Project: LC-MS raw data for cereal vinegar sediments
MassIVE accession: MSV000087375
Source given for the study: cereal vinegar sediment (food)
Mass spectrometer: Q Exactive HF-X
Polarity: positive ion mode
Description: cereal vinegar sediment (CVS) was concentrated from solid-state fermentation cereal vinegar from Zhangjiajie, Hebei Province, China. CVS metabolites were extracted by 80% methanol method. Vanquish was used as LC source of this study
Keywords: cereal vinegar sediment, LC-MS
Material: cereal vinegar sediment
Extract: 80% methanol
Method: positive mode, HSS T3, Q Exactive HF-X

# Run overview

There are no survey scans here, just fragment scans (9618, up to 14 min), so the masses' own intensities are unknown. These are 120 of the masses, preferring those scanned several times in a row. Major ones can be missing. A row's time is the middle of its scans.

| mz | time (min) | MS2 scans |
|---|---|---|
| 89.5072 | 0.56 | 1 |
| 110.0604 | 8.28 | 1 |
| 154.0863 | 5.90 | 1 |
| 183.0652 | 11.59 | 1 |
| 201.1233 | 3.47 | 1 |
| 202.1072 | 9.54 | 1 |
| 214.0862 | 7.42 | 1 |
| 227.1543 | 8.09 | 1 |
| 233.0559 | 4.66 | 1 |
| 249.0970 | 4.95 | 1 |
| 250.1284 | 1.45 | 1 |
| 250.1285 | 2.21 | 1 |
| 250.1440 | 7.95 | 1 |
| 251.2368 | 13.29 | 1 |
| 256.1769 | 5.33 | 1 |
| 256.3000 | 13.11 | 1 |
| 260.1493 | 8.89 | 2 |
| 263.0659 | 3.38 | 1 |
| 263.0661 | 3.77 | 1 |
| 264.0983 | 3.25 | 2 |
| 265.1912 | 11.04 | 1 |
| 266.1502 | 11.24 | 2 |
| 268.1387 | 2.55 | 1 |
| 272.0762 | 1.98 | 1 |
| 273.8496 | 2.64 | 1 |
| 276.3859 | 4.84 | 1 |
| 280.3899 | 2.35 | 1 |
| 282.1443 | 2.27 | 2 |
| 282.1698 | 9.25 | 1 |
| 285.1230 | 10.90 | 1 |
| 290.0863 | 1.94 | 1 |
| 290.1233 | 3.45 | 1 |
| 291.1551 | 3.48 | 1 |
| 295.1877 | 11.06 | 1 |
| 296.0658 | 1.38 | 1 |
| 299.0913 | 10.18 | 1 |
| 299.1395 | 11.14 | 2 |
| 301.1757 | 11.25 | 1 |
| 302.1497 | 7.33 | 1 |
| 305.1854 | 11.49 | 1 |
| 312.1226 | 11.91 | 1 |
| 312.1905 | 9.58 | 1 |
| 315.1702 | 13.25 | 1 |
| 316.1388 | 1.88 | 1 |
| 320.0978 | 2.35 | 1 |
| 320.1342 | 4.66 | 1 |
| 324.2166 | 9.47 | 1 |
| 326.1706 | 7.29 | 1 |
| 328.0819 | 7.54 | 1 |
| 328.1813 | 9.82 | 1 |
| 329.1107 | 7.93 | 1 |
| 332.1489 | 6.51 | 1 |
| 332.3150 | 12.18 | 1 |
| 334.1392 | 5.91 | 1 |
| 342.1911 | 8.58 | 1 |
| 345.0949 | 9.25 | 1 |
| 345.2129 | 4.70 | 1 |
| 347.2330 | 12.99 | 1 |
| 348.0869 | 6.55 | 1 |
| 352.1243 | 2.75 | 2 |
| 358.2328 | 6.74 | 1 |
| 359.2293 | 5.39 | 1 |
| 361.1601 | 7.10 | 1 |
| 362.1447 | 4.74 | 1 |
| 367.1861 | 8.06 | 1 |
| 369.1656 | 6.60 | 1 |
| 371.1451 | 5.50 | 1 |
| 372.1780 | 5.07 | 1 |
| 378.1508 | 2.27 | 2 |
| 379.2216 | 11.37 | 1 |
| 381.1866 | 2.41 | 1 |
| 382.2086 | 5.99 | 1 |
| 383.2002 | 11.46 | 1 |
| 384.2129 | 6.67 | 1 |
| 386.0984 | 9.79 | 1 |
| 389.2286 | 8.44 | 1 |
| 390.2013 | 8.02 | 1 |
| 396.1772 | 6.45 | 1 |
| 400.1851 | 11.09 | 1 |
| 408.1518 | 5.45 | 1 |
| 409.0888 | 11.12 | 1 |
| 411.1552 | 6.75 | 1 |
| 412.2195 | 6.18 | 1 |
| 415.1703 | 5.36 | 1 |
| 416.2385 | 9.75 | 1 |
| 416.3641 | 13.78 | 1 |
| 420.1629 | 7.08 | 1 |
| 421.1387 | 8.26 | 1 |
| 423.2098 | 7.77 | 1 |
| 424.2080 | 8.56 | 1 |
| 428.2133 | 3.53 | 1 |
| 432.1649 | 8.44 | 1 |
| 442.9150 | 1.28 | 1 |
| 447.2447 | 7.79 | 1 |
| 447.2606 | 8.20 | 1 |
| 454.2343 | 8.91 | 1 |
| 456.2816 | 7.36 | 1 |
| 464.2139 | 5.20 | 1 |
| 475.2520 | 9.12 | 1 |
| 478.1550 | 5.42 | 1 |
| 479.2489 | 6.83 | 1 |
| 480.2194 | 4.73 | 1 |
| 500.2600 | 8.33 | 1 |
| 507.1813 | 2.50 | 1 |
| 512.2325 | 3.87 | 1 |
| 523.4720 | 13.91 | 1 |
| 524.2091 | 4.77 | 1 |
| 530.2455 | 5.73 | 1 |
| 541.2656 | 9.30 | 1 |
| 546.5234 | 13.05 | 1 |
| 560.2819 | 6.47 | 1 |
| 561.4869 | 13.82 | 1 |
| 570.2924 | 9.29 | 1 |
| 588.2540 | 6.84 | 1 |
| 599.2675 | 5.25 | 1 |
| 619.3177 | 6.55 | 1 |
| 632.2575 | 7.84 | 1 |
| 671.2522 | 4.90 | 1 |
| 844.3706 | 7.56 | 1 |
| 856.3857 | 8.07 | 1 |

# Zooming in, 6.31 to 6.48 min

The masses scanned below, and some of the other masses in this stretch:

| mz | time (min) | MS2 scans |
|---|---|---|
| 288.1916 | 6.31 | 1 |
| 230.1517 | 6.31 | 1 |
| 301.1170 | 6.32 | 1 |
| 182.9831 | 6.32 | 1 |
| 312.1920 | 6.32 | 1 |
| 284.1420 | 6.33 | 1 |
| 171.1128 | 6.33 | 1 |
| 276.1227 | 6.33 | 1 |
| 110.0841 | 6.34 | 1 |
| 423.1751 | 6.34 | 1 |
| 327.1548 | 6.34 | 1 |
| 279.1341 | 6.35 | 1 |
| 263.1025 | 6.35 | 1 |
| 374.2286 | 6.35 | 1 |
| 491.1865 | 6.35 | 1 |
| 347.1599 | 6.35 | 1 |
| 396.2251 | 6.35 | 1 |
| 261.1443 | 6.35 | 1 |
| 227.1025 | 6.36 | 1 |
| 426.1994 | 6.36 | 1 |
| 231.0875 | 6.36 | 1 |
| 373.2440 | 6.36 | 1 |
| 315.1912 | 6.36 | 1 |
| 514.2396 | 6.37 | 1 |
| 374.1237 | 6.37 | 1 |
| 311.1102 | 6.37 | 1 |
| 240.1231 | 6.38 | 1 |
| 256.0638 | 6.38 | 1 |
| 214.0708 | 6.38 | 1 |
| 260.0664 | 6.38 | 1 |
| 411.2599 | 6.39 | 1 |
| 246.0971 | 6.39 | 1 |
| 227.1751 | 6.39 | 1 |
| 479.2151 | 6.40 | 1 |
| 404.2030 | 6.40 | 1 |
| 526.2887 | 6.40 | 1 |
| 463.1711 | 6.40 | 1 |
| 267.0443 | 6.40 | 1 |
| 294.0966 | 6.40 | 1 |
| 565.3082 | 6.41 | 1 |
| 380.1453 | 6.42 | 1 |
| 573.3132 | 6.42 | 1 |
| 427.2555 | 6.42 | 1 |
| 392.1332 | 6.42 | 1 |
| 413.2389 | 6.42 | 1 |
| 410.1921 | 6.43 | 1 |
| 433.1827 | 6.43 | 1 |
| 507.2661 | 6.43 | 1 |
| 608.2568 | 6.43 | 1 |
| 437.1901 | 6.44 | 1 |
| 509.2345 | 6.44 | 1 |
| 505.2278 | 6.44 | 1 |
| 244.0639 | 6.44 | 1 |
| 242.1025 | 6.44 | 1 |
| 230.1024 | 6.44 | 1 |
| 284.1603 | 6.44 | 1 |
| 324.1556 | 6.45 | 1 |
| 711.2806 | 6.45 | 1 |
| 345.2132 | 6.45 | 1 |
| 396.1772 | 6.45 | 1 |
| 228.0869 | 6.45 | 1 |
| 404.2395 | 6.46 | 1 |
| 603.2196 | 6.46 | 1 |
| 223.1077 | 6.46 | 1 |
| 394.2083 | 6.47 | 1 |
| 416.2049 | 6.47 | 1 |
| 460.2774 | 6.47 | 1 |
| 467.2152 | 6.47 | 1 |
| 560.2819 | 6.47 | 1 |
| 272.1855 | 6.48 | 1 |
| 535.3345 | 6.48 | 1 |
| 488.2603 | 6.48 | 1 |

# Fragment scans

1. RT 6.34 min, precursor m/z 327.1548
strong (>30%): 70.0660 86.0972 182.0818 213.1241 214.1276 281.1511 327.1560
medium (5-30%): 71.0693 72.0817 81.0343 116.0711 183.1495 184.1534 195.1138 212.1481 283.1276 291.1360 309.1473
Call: Best ion formula, uncertain: C15H23N2O6+.
Peak assignments: 327.1560: C15H23N2O6+ precursor; 291.1360: C15H19N2O4+; 281.1511: C14H21N2O4+; 213.1241: C10H17N2O3+; 195.1138: C10H15N2O2+; 183.1495: C10H19N2O+; 182.0818: C9H12NO3+; 116.0711: C5H10NO2+; 86.0972: C5H12N+; 81.0343: C5H5O+; 72.0817: C4H10N+; 70.0660: C4H8N+

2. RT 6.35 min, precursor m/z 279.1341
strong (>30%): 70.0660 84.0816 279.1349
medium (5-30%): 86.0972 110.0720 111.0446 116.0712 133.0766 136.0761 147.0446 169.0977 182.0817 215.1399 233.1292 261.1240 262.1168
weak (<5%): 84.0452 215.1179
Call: The ion is C14H19N2O4+. Likely class: Carboxylic acids and derivatives.
Peak assignments: 279.1349: C14H19N2O4+ precursor; 261.1240: C14H17N2O3+; 233.1292: C13H17N2O2+; 215.1179: C13H15N2O+; 182.0817: C9H12NO3+; 169.0977: C8H13N2O2+; 147.0446: C9H7O2+; 136.0761: C8H10NO+; 133.0766: C8H9N2+; 116.0712: C5H10NO2+; 111.0446: C6H7O2+; 86.0972: C5H12N+; 84.0816: C5H10N+; 84.0452: C4H6NO+; 70.0660: C4H8N+

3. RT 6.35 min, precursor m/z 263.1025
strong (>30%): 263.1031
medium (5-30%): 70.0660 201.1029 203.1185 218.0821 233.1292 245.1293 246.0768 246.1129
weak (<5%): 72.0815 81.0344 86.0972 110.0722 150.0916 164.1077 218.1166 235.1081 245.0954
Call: Best ion formula, uncertain: C13H15N2O4+.
Peak assignments: 263.1031: C13H15N2O4+ precursor; 246.0768: C13H12NO4+; 235.1081: C12H15N2O3+; 218.0821: C12H12NO3+; 201.1029: C12H13N2O+; 164.1077: C10H14NO+; 150.0916: C9H12NO+; 81.0344: C5H5O+; 72.0815: C4H10N+; 70.0660: C4H8N+

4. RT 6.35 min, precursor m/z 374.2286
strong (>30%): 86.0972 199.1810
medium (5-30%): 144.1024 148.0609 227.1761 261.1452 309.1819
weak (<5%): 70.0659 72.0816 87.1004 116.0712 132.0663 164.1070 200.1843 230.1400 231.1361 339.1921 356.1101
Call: Tentatively Ile-Ile-Glu, CCC(C)C(N)C(=O)NC(C(=O)NC(CCC(=O)O)C(=O)O)C(C)CC or a related isomer (C17H31N3O6, [M+H]+).
Structure candidates for C17H31N3O6 [M+H]+, most likely first: Ile-Ile-Glu, CCC(C)C(N)C(=O)NC(C(=O)NC(CCC(=O)O)C(=O)O)C(C)CC (16%); Leu-Leu-Glu, CC(C)CC(N)C(=O)NC(CC(C)C)C(=O)NC(CCC(=O)O)C(=O)O (10%); Ile-Leu-Glu, CCC(C)C(N)C(=O)NC(CC(C)C)C(=O)NC(CCC(=O)O)C(=O)O (7%); Leu-Ile-Glu, CCC(C)C(NC(=O)C(N)CC(C)C)C(=O)NC(CCC(=O)O)C(=O)O (5%); something else (62%)
Peak assignments: 309.1819: C16H25N2O4+; 261.1452: C11H21N2O5+; 227.1761: C12H23N2O2+; 199.1810: C11H23N2O+; 148.0609: C5H10NO4+; 144.1024: C7H14NO2+; 86.0972: C5H12N+

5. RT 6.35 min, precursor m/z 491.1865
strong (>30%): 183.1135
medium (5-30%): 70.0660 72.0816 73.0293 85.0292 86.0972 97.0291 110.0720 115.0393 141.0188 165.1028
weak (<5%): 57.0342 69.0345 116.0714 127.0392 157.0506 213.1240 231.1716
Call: Tentative formulas, best first: C20H31N2O12+, score 0.79. If C20H31N2O12+: fragments: 183.1135 C9H15N2O2+, 165.1028 C9H13N2O+, 157.0506 C7H9O4+, 141.0188 C6H5O4+, 115.0393 C5H7O3+, 97.0291 C5H5O2+, 86.0972 C5H12N+, 85.0292 C4H5O2+, 73.0293 C3H5O2+, 72.0816 C4H10N+, 70.0660 C4H8N+.

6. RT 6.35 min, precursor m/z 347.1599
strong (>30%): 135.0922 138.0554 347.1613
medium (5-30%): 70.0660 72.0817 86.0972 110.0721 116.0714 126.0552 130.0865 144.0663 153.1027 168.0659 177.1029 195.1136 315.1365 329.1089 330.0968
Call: Best ion formula, uncertain: C18H23N2O5+. This ion alone may not settle the call.
Peak assignments: 347.1613: C18H23N2O5+ precursor; 315.1365: C17H19N2O4+; 195.1136: C10H15N2O2+; 177.1029: C10H13N2O+; 168.0659: C8H10NO3+; 153.1027: C8H13N2O+; 144.0663: C6H10NO3+; 138.0554: C7H8NO2+; 135.0922: C8H11N2+; 130.0865: C6H12NO2+; 126.0552: C6H8NO2+; 116.0714: C5H10NO2+; 86.0972: C5H12N+; 72.0817: C4H10N+; 70.0660: C4H8N+

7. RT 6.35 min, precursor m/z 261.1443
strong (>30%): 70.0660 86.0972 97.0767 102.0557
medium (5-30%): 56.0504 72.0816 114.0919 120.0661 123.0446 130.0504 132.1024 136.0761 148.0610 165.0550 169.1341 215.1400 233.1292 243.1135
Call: C11H21N2O5+; most likely C11H20N2O5 as [M+H]+. No structure assigned. Likely class: Carboxylic acids and derivatives.
Peak assignments: 215.1400: C10H19N2O3+; 169.1341: C9H17N2O+; 165.0550: C9H9O3+; 148.0610: C5H10NO4+; 136.0761: C8H10NO+; 132.1024: C6H14NO2+; 130.0504: C5H8NO3+; 123.0446: C7H7O2+; 120.0661: C4H10NO3+; 114.0919: C6H12NO+; 102.0557: C4H8NO2+; 97.0767: C5H9N2+; 86.0972: C5H12N+; 72.0816: C4H10N+; 70.0660: C4H8N+; 56.0504: C3H6N+

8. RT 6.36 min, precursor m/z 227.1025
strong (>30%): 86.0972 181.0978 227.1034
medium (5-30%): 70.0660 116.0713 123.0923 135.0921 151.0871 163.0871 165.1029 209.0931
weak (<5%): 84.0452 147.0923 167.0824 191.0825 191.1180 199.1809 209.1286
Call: The ion is C10H15N2O4+.
Peak assignments: 227.1034: C10H15N2O4+ precursor; 209.0931: C10H13N2O3+; 191.0825: C10H11N2O2+; 181.0978: C9H13N2O2+; 167.0824: C8H11N2O2+; 165.1029: C9H13N2O+; 163.0871: C9H11N2O+; 151.0871: C8H11N2O+; 147.0923: C9H11N2+; 135.0921: C8H11N2+; 123.0923: C7H11N2+; 116.0713: C5H10NO2+; 86.0972: C5H12N+; 84.0452: C4H6NO+; 70.0660: C4H8N+

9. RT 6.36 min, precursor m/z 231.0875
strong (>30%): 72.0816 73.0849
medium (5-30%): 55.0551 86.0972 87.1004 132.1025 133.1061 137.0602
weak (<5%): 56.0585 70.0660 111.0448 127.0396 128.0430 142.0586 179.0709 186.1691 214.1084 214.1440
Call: Small ions: 72.0816 C4H10N+, 55.0551 C4H7+.

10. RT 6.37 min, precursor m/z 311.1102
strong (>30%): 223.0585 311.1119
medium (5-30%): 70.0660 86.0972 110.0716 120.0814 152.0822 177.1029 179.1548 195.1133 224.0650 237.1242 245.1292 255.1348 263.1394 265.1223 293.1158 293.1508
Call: Small ions: 152.0822 C7H10N3O+, 120.0814 C8H10N+, 110.0716 C5H8N3+, 86.0972 C5H12N+, 70.0660 C4H8N+.

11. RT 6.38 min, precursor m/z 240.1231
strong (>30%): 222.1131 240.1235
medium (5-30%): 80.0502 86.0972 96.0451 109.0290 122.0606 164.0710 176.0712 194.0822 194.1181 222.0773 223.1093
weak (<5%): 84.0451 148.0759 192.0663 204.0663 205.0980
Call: The ion is C12H18NO4+.
Peak assignments: 240.1235: C12H18NO4+ precursor; 222.1131: C12H16NO3+; 194.1181: C11H16NO2+; 194.0822: C10H12NO3+; 192.0663: C10H10NO3+; 176.0712: C10H10NO2+; 164.0710: C9H10NO2+; 148.0759: C9H10NO+; 122.0606: C7H8NO+; 109.0290: C6H5O2+; 96.0451: C5H6NO+; 86.0972: C5H12N+; 80.0502: C5H6N+

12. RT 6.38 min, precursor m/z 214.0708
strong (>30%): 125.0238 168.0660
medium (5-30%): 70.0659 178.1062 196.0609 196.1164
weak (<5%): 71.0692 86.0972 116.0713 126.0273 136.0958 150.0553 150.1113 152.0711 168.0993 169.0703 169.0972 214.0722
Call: C9H12NO5+; most likely C9H11NO5 as [M+H]+. No structure assigned.
Structure candidates for C9H11NO5 [M+H]+, most likely first: CC(NC(=O)c1ccc(CO)o1)C(=O)O (in silico) (11%); something else (89%)
Peak assignments: 214.0722: C9H12NO5+ precursor; 196.0609: C9H10NO4+; 168.0660: C8H10NO3+; 125.0238: C6H5O3+; 70.0659: C4H8N+

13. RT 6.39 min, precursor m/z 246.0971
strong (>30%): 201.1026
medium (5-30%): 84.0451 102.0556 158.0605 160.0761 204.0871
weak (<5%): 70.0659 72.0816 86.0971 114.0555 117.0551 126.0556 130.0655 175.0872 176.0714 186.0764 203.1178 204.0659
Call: Best ion formula, uncertain: C10H16NO6+. This ion alone may not settle the call. Much of the strong signal is not assigned to this ion.

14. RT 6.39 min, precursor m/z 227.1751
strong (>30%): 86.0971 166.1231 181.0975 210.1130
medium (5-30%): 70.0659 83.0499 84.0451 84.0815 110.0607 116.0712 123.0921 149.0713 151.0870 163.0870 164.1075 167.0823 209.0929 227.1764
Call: Best ion formula, uncertain: C12H23N2O2+.
Peak assignments: 227.1764: C12H23N2O2+ precursor; 166.1231: C10H16NO+; 164.1075: C10H14NO+; 123.0921: C7H11N2+; 116.0712: C5H10NO2+; 110.0607: C6H8NO+; 86.0971: C5H12N+; 84.0815: C5H10N+; 84.0451: C4H6NO+; 83.0499: C5H7O+; 70.0659: C4H8N+

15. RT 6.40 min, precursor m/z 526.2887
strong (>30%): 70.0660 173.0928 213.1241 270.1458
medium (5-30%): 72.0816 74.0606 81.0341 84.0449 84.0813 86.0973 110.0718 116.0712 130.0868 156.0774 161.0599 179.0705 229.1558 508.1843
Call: Small ions: 173.0928 C7H13N2O3+, 156.0774 C6H10N3O2+, 130.0868 C6H12NO2+, 116.0712 C5H10NO2+, 110.0718 C5H8N3+, 86.0973 C5H12N+, 84.0813 C5H10N+, 84.0449 C4H6NO+, 81.0341 C5H5O+, 74.0606 C3H8NO+, 72.0816 C4H10N+, 70.0660 C4H8N+.

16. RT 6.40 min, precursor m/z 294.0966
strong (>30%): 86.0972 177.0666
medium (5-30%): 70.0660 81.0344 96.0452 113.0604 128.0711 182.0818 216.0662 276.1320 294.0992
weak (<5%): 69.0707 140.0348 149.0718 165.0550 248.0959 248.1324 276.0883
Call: Best ion formula, uncertain: C14H16NO6+.

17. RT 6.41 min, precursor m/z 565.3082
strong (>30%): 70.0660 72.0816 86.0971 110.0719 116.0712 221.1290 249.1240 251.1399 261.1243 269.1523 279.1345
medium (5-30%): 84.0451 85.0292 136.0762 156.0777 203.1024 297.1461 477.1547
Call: Small ions: 156.0777 C6H10N3O2+, 136.0762 C8H10NO+, 116.0712 C5H10NO2+, 110.0719 C5H8N3+, 86.0971 C5H12N+, 85.0292 C4H5O2+, 84.0451 C4H6NO+, 72.0816 C4H10N+, 70.0660 C4H8N+.

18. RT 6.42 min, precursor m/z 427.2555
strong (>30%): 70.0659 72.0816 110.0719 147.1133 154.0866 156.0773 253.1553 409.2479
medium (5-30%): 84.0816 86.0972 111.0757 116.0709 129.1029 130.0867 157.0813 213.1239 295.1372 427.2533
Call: Best ion formula, uncertain: C20H35N4O6+.
Peak assignments: 427.2533: C20H35N4O6+ precursor; 409.2479: C20H33N4O5+; 253.1553: C13H21N2O3+; 213.1239: C10H17N2O3+; 156.0773: C6H10N3O2+; 154.0866: C8H12NO2+; 147.1133: C6H15N2O2+; 130.0867: C6H12NO2+; 129.1029: C6H13N2O+; 116.0709: C5H10NO2+; 110.0719: C5H8N3+; 86.0972: C5H12N+; 84.0816: C5H10N+; 72.0816: C4H10N+; 70.0659: C4H8N+

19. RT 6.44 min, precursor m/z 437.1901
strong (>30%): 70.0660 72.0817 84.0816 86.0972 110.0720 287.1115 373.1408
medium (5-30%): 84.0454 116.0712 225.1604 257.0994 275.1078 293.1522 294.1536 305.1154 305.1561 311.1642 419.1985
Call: Small ions: 116.0712 C5H10NO2+, 110.0720 C5H8N3+, 86.0972 C5H12N+, 84.0816 C5H10N+, 84.0454 C4H6NO+, 72.0817 C4H10N+, 70.0660 C4H8N+.

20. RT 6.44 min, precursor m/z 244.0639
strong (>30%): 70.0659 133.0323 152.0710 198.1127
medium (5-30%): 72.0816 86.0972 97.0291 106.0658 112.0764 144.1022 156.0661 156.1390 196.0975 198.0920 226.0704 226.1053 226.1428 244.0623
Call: Small ions: 156.0661 C7H10NO3+, 152.0710 C8H10NO2+, 112.0764 C6H10NO+, 106.0658 C7H8N+, 97.0291 C5H5O2+, 86.0972 C5H12N+, 72.0816 C4H10N+, 70.0659 C4H8N+.

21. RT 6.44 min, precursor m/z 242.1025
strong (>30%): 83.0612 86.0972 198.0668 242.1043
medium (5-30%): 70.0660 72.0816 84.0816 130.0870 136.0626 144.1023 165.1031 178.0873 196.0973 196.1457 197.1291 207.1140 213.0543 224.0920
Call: Best ion formula, uncertain: C11H16NO5+.

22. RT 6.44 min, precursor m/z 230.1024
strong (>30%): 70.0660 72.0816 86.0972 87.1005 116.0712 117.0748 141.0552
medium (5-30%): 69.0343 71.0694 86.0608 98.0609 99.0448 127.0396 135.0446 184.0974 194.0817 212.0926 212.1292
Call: C10H16NO5+; most likely C10H15NO5 as [M+H]+. No structure assigned. Likely class: Carboxylic acids and derivatives.
Peak assignments: 212.0926: C10H14NO4+; 194.0817: C10H12NO3+; 184.0974: C9H14NO3+; 141.0552: C7H9O3+; 135.0446: C8H7O2+; 127.0396: C6H7O3+; 116.0712: C5H10NO2+; 99.0448: C5H7O2+; 98.0609: C5H8NO+; 86.0972: C5H12N+; 86.0608: C4H8NO+; 72.0816: C4H10N+; 70.0660: C4H8N+; 69.0343: C4H5O+

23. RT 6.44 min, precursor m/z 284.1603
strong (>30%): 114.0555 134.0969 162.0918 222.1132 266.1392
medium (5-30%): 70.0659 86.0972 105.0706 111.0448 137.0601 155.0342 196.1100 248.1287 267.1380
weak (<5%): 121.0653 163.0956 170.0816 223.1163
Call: Small ions: 134.0969 C9H12N+, 114.0555 C5H8NO2+, 111.0448 C6H7O2+, 105.0706 C8H9+, 86.0972 C5H12N+, 70.0659 C4H8N+.

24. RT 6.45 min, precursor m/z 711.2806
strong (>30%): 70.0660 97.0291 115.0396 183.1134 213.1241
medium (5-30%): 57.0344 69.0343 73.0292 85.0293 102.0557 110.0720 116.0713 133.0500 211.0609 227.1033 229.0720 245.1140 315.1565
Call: Small ions: 116.0713 C5H10NO2+, 115.0396 C5H7O3+, 110.0720 C5H8N3+, 102.0557 C4H8NO2+, 97.0291 C5H5O2+, 85.0293 C4H5O2+, 73.0292 C3H5O2+, 70.0660 C4H8N+, 69.0343 C4H5O+.

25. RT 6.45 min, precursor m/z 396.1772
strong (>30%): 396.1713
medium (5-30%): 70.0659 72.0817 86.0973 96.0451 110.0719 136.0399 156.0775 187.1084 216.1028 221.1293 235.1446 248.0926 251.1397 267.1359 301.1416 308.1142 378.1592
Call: Tentative formulas, best first: C18H26N3O7+, score 0.09. Neutral losses: C5H7NO3 to 267.1359. Small ions: 156.0775 C6H10N3O2+, 110.0719 C5H8N3+, 96.0451 C5H6NO+, 86.0973 C5H12N+, 72.0817 C4H10N+, 70.0659 C4H8N+.

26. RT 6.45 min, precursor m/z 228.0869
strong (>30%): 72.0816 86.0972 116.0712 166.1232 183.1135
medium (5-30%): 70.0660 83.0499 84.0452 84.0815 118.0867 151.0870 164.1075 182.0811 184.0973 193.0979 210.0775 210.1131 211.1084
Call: C10H14NO5+; most likely C10H13NO5 as [M+H]+. No structure assigned.

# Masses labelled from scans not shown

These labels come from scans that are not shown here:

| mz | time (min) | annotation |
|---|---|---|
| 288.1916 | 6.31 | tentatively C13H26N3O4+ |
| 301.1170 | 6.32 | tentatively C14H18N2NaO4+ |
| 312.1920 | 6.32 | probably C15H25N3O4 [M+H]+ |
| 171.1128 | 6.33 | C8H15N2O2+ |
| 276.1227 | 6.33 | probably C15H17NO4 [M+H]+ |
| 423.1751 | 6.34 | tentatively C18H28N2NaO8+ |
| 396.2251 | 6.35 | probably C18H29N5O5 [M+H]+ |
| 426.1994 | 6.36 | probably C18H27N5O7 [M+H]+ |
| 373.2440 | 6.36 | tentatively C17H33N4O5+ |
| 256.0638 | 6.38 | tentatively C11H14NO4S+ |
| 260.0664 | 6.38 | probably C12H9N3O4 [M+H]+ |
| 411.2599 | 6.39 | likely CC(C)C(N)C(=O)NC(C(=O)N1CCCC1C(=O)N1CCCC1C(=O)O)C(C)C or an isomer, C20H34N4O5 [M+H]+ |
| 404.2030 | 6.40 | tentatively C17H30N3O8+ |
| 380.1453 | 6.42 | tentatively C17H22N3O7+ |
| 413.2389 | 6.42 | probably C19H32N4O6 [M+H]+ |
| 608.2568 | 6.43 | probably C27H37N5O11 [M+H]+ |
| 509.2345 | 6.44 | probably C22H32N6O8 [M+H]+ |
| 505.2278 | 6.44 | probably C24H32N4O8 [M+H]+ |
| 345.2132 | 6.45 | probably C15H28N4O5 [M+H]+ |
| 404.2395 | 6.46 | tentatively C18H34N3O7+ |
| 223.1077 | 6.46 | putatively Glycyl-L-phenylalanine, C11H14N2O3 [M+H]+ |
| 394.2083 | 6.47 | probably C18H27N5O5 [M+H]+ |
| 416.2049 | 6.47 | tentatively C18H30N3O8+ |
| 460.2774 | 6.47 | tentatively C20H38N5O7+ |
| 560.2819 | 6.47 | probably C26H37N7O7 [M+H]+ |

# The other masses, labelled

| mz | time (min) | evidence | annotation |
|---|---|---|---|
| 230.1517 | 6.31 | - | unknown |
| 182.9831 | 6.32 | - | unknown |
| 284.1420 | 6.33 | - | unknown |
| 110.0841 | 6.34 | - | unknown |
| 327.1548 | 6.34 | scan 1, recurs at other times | tentatively C15H23N2O6+ (perhaps background, or a peak's tail) |
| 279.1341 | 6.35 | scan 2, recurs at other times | C14H19N2O4+ (perhaps background, or a peak's tail) |
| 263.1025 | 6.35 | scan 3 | tentatively C13H15N2O4+ |
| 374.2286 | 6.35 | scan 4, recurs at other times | tentatively Ile-Ile-Glu or an isomer, C17H31N3O6 [M+H]+ (perhaps background, or a peak's tail) |
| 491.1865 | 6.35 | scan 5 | unknown |
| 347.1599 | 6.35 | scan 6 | tentatively C18H23N2O5+ |
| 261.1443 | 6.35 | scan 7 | probably C11H20N2O5 [M+H]+ |
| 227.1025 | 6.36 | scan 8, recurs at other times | C10H15N2O4+ (perhaps background, or a peak's tail) |
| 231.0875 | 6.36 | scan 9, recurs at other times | unknown (perhaps background, or a peak's tail) |
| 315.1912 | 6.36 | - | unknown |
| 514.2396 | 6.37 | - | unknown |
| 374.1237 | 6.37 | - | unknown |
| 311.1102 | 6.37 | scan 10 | unknown |
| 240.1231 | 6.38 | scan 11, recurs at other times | C12H18NO4+ (perhaps background, or a peak's tail) |
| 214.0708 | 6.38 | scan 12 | probably C9H11NO5 [M+H]+ |
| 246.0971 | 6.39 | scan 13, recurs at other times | tentatively C10H16NO6+ (the spectrum may be mixed) (perhaps background, or a peak's tail) |
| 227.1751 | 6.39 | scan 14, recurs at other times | tentatively C12H23N2O2+ (perhaps background, or a peak's tail) |
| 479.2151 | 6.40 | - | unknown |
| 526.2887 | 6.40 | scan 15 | unknown |
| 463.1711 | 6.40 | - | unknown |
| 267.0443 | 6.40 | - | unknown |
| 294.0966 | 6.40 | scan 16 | tentatively C14H16NO6+ |
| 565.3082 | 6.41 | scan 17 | unknown |
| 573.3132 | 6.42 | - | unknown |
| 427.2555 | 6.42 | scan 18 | tentatively C20H35N4O6+ |
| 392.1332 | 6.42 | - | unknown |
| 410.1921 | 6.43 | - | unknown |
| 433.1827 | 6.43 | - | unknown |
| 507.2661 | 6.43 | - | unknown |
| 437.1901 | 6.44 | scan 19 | unknown |
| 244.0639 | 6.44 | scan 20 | unknown |
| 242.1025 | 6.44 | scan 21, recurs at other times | tentatively C11H16NO5+ (perhaps background, or a peak's tail) |
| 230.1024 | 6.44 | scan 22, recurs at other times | probably C10H15NO5 [M+H]+ (perhaps background, or a peak's tail) |
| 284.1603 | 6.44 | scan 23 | unknown |
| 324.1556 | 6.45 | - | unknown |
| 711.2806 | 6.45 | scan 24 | unknown |
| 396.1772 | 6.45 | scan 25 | unknown |
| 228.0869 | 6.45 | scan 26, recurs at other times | probably C10H13NO5 [M+H]+ (perhaps background, or a peak's tail) |
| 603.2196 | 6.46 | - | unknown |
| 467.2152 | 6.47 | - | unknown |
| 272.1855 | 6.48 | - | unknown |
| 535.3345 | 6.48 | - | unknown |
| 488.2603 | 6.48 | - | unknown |